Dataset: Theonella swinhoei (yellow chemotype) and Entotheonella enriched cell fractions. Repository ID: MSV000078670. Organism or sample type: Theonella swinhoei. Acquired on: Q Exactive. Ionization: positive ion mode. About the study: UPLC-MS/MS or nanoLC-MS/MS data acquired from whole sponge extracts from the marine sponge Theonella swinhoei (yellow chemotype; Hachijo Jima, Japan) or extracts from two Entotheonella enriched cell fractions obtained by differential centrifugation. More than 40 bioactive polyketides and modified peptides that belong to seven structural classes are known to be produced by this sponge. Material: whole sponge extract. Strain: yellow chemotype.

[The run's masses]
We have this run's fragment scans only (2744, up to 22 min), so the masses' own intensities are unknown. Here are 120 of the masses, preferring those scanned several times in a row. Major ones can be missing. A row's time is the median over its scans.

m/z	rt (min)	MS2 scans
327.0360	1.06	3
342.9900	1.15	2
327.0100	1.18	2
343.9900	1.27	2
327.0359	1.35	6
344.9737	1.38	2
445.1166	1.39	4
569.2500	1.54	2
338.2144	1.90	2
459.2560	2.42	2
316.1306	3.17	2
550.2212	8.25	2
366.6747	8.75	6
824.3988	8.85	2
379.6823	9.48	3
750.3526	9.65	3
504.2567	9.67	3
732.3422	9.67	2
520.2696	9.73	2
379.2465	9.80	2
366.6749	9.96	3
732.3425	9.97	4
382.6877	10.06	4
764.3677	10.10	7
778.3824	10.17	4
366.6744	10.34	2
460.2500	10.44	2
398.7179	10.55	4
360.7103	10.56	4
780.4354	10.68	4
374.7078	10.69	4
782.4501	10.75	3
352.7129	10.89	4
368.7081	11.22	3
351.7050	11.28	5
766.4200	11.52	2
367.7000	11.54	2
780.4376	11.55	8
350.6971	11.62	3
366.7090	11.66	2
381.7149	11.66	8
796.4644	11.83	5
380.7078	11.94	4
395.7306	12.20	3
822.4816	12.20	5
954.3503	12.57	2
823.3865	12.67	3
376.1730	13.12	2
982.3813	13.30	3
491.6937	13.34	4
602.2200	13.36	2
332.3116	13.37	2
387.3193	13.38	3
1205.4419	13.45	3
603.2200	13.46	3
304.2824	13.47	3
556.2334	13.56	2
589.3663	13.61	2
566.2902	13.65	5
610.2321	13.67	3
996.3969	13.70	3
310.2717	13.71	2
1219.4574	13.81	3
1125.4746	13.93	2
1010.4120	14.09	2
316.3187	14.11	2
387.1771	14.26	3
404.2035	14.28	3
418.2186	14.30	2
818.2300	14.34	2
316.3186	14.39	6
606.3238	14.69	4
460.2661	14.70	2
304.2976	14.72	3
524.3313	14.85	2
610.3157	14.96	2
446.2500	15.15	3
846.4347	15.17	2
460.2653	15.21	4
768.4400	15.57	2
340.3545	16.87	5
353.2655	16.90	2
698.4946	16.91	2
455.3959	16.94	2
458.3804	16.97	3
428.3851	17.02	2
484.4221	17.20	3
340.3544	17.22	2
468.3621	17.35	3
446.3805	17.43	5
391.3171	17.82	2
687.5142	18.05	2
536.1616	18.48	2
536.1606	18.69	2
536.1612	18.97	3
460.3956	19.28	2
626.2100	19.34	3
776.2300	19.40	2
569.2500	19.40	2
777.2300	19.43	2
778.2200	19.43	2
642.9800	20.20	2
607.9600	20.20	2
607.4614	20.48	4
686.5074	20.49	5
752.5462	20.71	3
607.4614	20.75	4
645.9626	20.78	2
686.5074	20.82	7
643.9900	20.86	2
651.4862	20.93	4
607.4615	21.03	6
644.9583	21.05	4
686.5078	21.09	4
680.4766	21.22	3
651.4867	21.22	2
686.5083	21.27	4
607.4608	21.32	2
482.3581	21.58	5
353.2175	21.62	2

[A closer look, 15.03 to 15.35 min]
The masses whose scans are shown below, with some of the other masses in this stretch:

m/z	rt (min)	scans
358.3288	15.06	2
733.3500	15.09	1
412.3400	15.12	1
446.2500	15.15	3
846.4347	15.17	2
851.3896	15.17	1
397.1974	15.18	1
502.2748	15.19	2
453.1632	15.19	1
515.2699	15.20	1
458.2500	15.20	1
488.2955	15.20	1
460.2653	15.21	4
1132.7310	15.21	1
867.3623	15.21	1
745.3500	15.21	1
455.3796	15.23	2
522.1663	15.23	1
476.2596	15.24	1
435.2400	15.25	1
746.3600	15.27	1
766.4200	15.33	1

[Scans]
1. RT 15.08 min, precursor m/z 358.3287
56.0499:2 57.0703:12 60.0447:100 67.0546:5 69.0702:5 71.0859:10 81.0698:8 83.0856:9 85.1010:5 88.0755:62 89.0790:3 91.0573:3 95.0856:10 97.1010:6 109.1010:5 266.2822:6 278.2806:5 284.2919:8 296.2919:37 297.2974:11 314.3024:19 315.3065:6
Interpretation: Ion formula C21H44NO3+; adduct and structure open.
Fragment ions: 266.2822 = C18H36N+ (loss of C3H8O3) | 109.1010 = C8H13+ | 97.1010 = C7H13+ | 95.0856 = C7H11+ | 88.0755 = C4H10NO+ | 85.1010 = C6H13+ | 83.0856 = C6H11+ | 81.0698 = C6H9+ | 71.0859 = C5H11+ | 69.0702 = C5H9+ | 67.0546 = C5H7+ | 60.0447 = C2H6NO+ | 57.0703 = C4H9+

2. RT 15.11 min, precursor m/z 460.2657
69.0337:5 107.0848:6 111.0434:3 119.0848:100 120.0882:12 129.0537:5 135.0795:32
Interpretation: Low-mass fragments fit 135.0795 C9H11O+, 129.0537 C6H9O3+, 119.0848 C9H11+, 107.0848 C8H11+.

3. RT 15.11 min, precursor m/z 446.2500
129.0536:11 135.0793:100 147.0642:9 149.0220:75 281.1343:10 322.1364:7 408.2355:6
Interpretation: Likely formula C25H32O6 ([M+NH4]+, ion C25H36NO6+). This scan alone may not settle the call.
Candidates for C25H32O6 [M+NH4]+, with the chance of each: Cc1ccc(C2OC(C(O)CO)C3OC(c4ccc(C)c(C)c4)OC(C)C3O2)cc1C, p=12% | Cc1ccc(C2OC3COC(c4ccc(C(C)C)cc4)OC3C(C(O)CO)O2)cc1C, p=8% | Cc1ccc(C2OCC3OC(c4ccc(C(C)C)cc4)OC(C(O)CO)C3O2)cc1C, p=5% | not listed, p=75%
Fragment ions: 408.2355 = C22H34NO6+ (loss of C3H2) | 149.0220 = C8H5O3+ | 147.0642 = C6H11O4+ | 135.0793 = C9H11O+ | 129.0536 = C6H9O3+

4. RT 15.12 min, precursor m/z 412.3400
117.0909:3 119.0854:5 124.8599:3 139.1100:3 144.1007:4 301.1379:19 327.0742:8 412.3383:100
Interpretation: Tentative composition C24H46NO4+. Another ion of the same compound would help confirm this.

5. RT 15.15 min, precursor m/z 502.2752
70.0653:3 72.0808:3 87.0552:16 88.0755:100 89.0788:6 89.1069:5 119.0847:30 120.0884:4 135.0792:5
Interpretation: Low-mass fragments fit 119.0847 C9H11+, 88.0755 C4H10NO+, 87.0552 C3H7N2O+.

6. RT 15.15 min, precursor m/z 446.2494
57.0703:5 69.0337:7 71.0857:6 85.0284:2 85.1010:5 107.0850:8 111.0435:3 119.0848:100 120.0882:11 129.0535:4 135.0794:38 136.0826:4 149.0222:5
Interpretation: Likely formula C25H32O6 ([M+NH4]+, ion C25H36NO6+).
Candidates for C25H32O6 [M+NH4]+, with the chance of each: Cc1ccc(C2OC(C(O)CO)C3OC(c4ccc(C)c(C)c4)OC(C)C3O2)cc1C, p=13% | Cc1ccc(C2OC3COC(c4ccc(C(C)C)cc4)OC3C(C(O)CO)O2)cc1C, p=9% | Cc1ccc(C2OCC3OC(c4ccc(C(C)C)cc4)OC(C(O)CO)C3O2)cc1C, p=5% | not listed, p=73%
Fragment ions: 149.0222 = C8H5O3+ | 135.0794 = C9H11O+ | 119.0848 = C9H11+ | 107.0850 = C8H11+ | 85.1010 = C6H13+ | 71.0857 = C5H11+ | 69.0337 = C4H5O+ | 57.0703 = C4H9+

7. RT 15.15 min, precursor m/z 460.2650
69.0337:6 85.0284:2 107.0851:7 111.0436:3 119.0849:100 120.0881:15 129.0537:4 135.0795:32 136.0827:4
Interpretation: Low-mass fragments fit 135.0795 C9H11O+, 119.0849 C9H11+, 107.0851 C8H11+, 69.0337 C4H5O+.

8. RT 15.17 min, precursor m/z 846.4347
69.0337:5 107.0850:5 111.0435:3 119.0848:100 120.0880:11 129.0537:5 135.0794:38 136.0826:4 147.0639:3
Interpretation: Tentative composition C48H64NO12+. Another ion of the same compound would help confirm this.
Fragment ions: 135.0794 = C9H11O+ | 129.0537 = C6H9O3+ | 119.0848 = C9H11+ | 107.0850 = C8H11+ | 69.0337 = C4H5O+

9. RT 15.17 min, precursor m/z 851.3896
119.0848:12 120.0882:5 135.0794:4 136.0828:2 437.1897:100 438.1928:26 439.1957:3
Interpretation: Tentative composition C48H60NaO12+.
Fragment ions: 437.1897 = C24H30NaO6+ | 135.0794 = C9H11O+ | 119.0848 = C9H11+

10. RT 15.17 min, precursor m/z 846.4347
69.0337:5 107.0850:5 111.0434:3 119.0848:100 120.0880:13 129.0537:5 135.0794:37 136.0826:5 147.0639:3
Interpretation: Tentative composition C48H64NO12+. Another ion of the same compound would help confirm this.
Fragment ions: 135.0794 = C9H11O+ | 129.0537 = C6H9O3+ | 119.0848 = C9H11+ | 107.0850 = C8H11+ | 69.0337 = C4H5O+

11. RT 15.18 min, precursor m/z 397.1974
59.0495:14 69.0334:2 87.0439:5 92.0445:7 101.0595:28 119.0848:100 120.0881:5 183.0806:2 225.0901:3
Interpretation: Ion formula C24H29O5+; adduct and structure open.
Candidates for C24H30O6 [M+H-H2O]+, with the chance of each: Dimethyldibenzylidene sorbitol, Cc1ccc(C2OC3COC(c4ccc(C)c(C)c4)OC3C(C(O)CO)O2)cc1C, p=21% | Cc1ccc(C)c(C2OC3COC(c4cc(C)ccc4C)OC3C(C(O)CO)O2)c1, p=7% | not listed, p=72%
Fragment ions: 119.0848 = C9H11+ | 101.0595 = C5H9O2+ | 87.0439 = C4H7O2+ | 59.0495 = C3H7O+

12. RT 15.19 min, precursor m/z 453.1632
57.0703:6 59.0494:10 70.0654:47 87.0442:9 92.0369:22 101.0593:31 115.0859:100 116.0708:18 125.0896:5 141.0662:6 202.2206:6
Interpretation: Candidate ion formulas, none certain: C19H30N2NaO7S+, score 0.40; C24H25N2O7+, score 0.11. Low-mass fragments fit 115.0859 C5H11N2O+, 101.0593 C5H9O2+, 87.0442 C4H7O2+, 70.0654 C4H8N+, 59.0494 C3H7O+. Often a marker: 70.0654 (proline immonium); isomers are possible.

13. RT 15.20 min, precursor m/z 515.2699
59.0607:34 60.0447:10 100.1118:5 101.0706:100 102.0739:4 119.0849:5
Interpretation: Low-mass fragments fit 101.0706 C4H9N2O+, 100.1118 C6H14N+, 60.0447 C2H6NO+, 59.0607 C2H7N2+.

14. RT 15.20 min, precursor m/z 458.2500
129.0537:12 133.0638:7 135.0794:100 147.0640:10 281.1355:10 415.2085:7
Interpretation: Tentative composition C26H36NO6+.
Fragment ions: 415.2085 = C24H31O6+ (loss of C2H5N) | 147.0640 = C6H11O4+ | 135.0794 = C9H11O+ | 133.0638 = C9H9O+ | 129.0537 = C6H9O3+

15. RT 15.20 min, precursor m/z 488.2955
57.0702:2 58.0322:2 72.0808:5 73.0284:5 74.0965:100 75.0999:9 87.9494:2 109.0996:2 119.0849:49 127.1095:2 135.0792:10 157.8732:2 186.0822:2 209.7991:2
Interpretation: Candidate ion formulas, none certain: C21H47NO9P+, score 0.52; C28H42NO6+, score 0.08. The first would be C21H46NO9P as [M+H]+. Assuming C21H47NO9P+: assigned ions: 135.0792 C9H11O+, 119.0849 C9H11+, 74.0965 C4H12N+, 73.0284 C3H5O2+, 72.0808 C4H10N+.

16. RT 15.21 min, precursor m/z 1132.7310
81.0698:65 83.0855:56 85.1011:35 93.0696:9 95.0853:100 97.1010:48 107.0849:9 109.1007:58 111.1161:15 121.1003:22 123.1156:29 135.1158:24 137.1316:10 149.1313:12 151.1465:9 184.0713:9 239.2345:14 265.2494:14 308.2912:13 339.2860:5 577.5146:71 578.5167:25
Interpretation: Tentatively the lipid CL 47:0 (C56H108O17P2, [M+NH4]+).
Fragment ions: 151.1465 = C11H19+ | 149.1313 = C11H17+ | 137.1316 = C10H17+ | 135.1158 = C10H15+ | 123.1156 = C9H15+ | 121.1003 = C9H13+ | 111.1161 = C8H15+ | 109.1007 = C8H13+ | 107.0849 = C8H11+ | 97.1010 = C7H13+ | 95.0853 = C7H11+ | 93.0696 = C7H9+ | 85.1011 = C6H13+ | 83.0855 = C6H11+ | 81.0698 = C6H9+

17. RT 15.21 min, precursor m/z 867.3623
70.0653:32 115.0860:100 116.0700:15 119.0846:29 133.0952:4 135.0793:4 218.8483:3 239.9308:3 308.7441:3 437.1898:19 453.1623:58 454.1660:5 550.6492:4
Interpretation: Low-mass fragments fit 119.0846 C9H11+, 116.0700 C5H10NO2+, 115.0860 C5H11N2O+, 70.0653 C4H8N+. Often a marker: 70.0653 (proline immonium); isomers are possible.

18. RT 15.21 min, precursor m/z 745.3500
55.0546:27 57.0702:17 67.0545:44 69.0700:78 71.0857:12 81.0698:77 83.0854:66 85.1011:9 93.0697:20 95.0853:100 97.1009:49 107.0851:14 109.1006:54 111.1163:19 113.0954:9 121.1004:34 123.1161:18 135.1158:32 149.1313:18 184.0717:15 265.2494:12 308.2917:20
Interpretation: Candidate ion formulas, none certain: C41H54NaO11+, score 0.11. Low-mass fragments fit 149.1313 C11H17+, 135.1158 C10H15+, 123.1161 C9H15+, 121.1004 C9H13+, 113.0954 C7H13O+, 111.1163 C8H15+, 109.1006 C8H13+, 107.0851 C8H11+, 97.1009 C7H13+, 95.0853 C7H11+, 93.0697 C7H9+, 85.1011 C6H13+, 83.0854 C6H11+, 81.0698 C6H9+, 71.0857 C5H11+, 69.0700 C5H9+, 67.0545 C5H7+, 57.0702 C4H9+.

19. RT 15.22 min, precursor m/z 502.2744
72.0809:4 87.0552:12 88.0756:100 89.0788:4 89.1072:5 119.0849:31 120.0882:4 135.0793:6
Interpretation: Low-mass fragments fit 119.0849 C9H11+, 88.0756 C4H10NO+, 87.0552 C3H7N2O+.

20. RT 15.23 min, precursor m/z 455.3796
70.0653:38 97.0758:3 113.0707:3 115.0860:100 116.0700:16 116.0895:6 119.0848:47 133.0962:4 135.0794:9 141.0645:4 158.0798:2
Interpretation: Ion formula C26H51N2O4+; adduct and structure open.
Fragment ions: 135.0794 = C9H11O+ | 119.0848 = C9H11+ | 116.0700 = C5H10NO2+ | 115.0860 = C5H11N2O+ | 70.0653 = C4H8N+

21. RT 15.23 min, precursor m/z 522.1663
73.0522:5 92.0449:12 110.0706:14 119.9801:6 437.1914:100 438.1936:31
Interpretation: Candidate ion formulas, none certain: C22H33N3NaO6S2+, score 0.13. Low-mass fragments fit 110.0706 C5H8N3+.

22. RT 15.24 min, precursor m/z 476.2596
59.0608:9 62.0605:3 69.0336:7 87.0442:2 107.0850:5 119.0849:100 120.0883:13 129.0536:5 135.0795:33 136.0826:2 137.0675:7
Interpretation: Low-mass fragments fit 135.0795 C9H11O+, 119.0849 C9H11+, 69.0336 C4H5O+.

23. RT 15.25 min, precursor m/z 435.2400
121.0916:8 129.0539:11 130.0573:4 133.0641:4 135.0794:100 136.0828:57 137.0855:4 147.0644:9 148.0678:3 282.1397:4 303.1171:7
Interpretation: Low-mass fragments fit 147.0644 C6H11O4+, 135.0794 C9H11O+, 129.0539 C6H9O3+.

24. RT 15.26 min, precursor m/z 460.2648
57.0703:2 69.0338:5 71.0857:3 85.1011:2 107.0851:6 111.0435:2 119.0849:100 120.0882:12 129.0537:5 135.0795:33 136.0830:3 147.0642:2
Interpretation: Low-mass fragments fit 135.0795 C9H11O+, 119.0849 C9H11+, 107.0851 C8H11+.

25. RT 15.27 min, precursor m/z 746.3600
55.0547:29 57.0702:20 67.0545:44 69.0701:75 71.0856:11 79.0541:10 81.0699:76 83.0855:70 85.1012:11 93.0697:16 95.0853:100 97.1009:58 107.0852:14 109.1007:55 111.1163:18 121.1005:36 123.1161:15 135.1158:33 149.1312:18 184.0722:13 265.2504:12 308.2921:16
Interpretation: Candidate ion formulas, none certain: C28H60NO21+, score 0.25. Low-mass fragments fit 149.1312 C11H17+, 135.1158 C10H15+, 123.1161 C9H15+, 121.1005 C9H13+, 111.1163 C8H15+, 109.1007 C8H13+, 107.0852 C8H11+, 97.1009 C7H13+, 95.0853 C7H11+, 93.0697 C7H9+, 85.1012 C6H13+, 83.0855 C6H11+, 81.0699 C6H9+, 79.0541 C6H7+, 71.0856 C5H11+, 69.0701 C5H9+, 67.0545 C5H7+, 57.0702 C4H9+.

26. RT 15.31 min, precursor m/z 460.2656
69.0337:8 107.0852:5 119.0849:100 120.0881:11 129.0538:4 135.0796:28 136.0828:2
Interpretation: Candidate ion formulas, none certain: C26H38NO6+, score 0.76. Assuming C26H38NO6+: assigned ions: 135.0796 C9H11O+, 119.0849 C9H11+, 107.0852 C8H11+, 69.0337 C4H5O+.

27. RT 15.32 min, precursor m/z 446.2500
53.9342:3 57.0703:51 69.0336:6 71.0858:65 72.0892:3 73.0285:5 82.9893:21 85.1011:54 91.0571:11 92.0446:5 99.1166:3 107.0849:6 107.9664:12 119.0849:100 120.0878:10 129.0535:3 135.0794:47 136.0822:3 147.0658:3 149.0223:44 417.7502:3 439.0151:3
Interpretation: Likely formula C25H32O6 ([M+NH4]+, ion C25H36NO6+). This scan alone may not settle the call.
Candidates for C25H32O6 [M+NH4]+, with the chance of each: Cc1ccc(C2OC(C(O)CO)C3OC(c4ccc(C)c(C)c4)OC(C)C3O2)cc1C, p=11% | Cc1ccc(C2OC3COC(c4ccc(C(C)C)cc4)OC3C(C(O)CO)O2)cc1C, p=7% | Cc1ccc(C2OCC3OC(c4ccc(C(C)C)cc4)OC(C(O)CO)C3O2)cc1C, p=4% | not listed, p=78%
Fragment ions: 149.0223 = C8H5O3+ | 135.0794 = C9H11O+ | 119.0849 = C9H11+ | 107.0849 = C8H11+ | 85.1011 = C6H13+ | 73.0285 = C3H5O2+ | 71.0858 = C5H11+ | 69.0336 = C4H5O+ | 57.0703 = C4H9+

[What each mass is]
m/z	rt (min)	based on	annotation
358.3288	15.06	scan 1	C21H44NO3+
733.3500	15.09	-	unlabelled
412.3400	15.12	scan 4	tentatively C24H46NO4+
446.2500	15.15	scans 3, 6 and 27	probably C25H32O6 [M+NH4]+
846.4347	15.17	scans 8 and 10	tentatively C48H64NO12+
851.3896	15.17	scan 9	tentatively C48H60NaO12+
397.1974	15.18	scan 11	C24H29O5+
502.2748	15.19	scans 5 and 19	unlabelled
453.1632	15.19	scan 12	unlabelled
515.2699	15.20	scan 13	unlabelled
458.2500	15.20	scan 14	tentatively C26H36NO6+
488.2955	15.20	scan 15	unlabelled
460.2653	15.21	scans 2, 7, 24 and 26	unlabelled
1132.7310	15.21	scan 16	tentatively CL 47:0, C56H108O17P2 [M+NH4]+
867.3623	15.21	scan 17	unlabelled
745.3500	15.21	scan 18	unlabelled
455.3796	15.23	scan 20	C26H51N2O4+
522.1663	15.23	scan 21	unlabelled
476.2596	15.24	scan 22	unlabelled
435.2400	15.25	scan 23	unlabelled
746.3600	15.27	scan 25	unlabelled
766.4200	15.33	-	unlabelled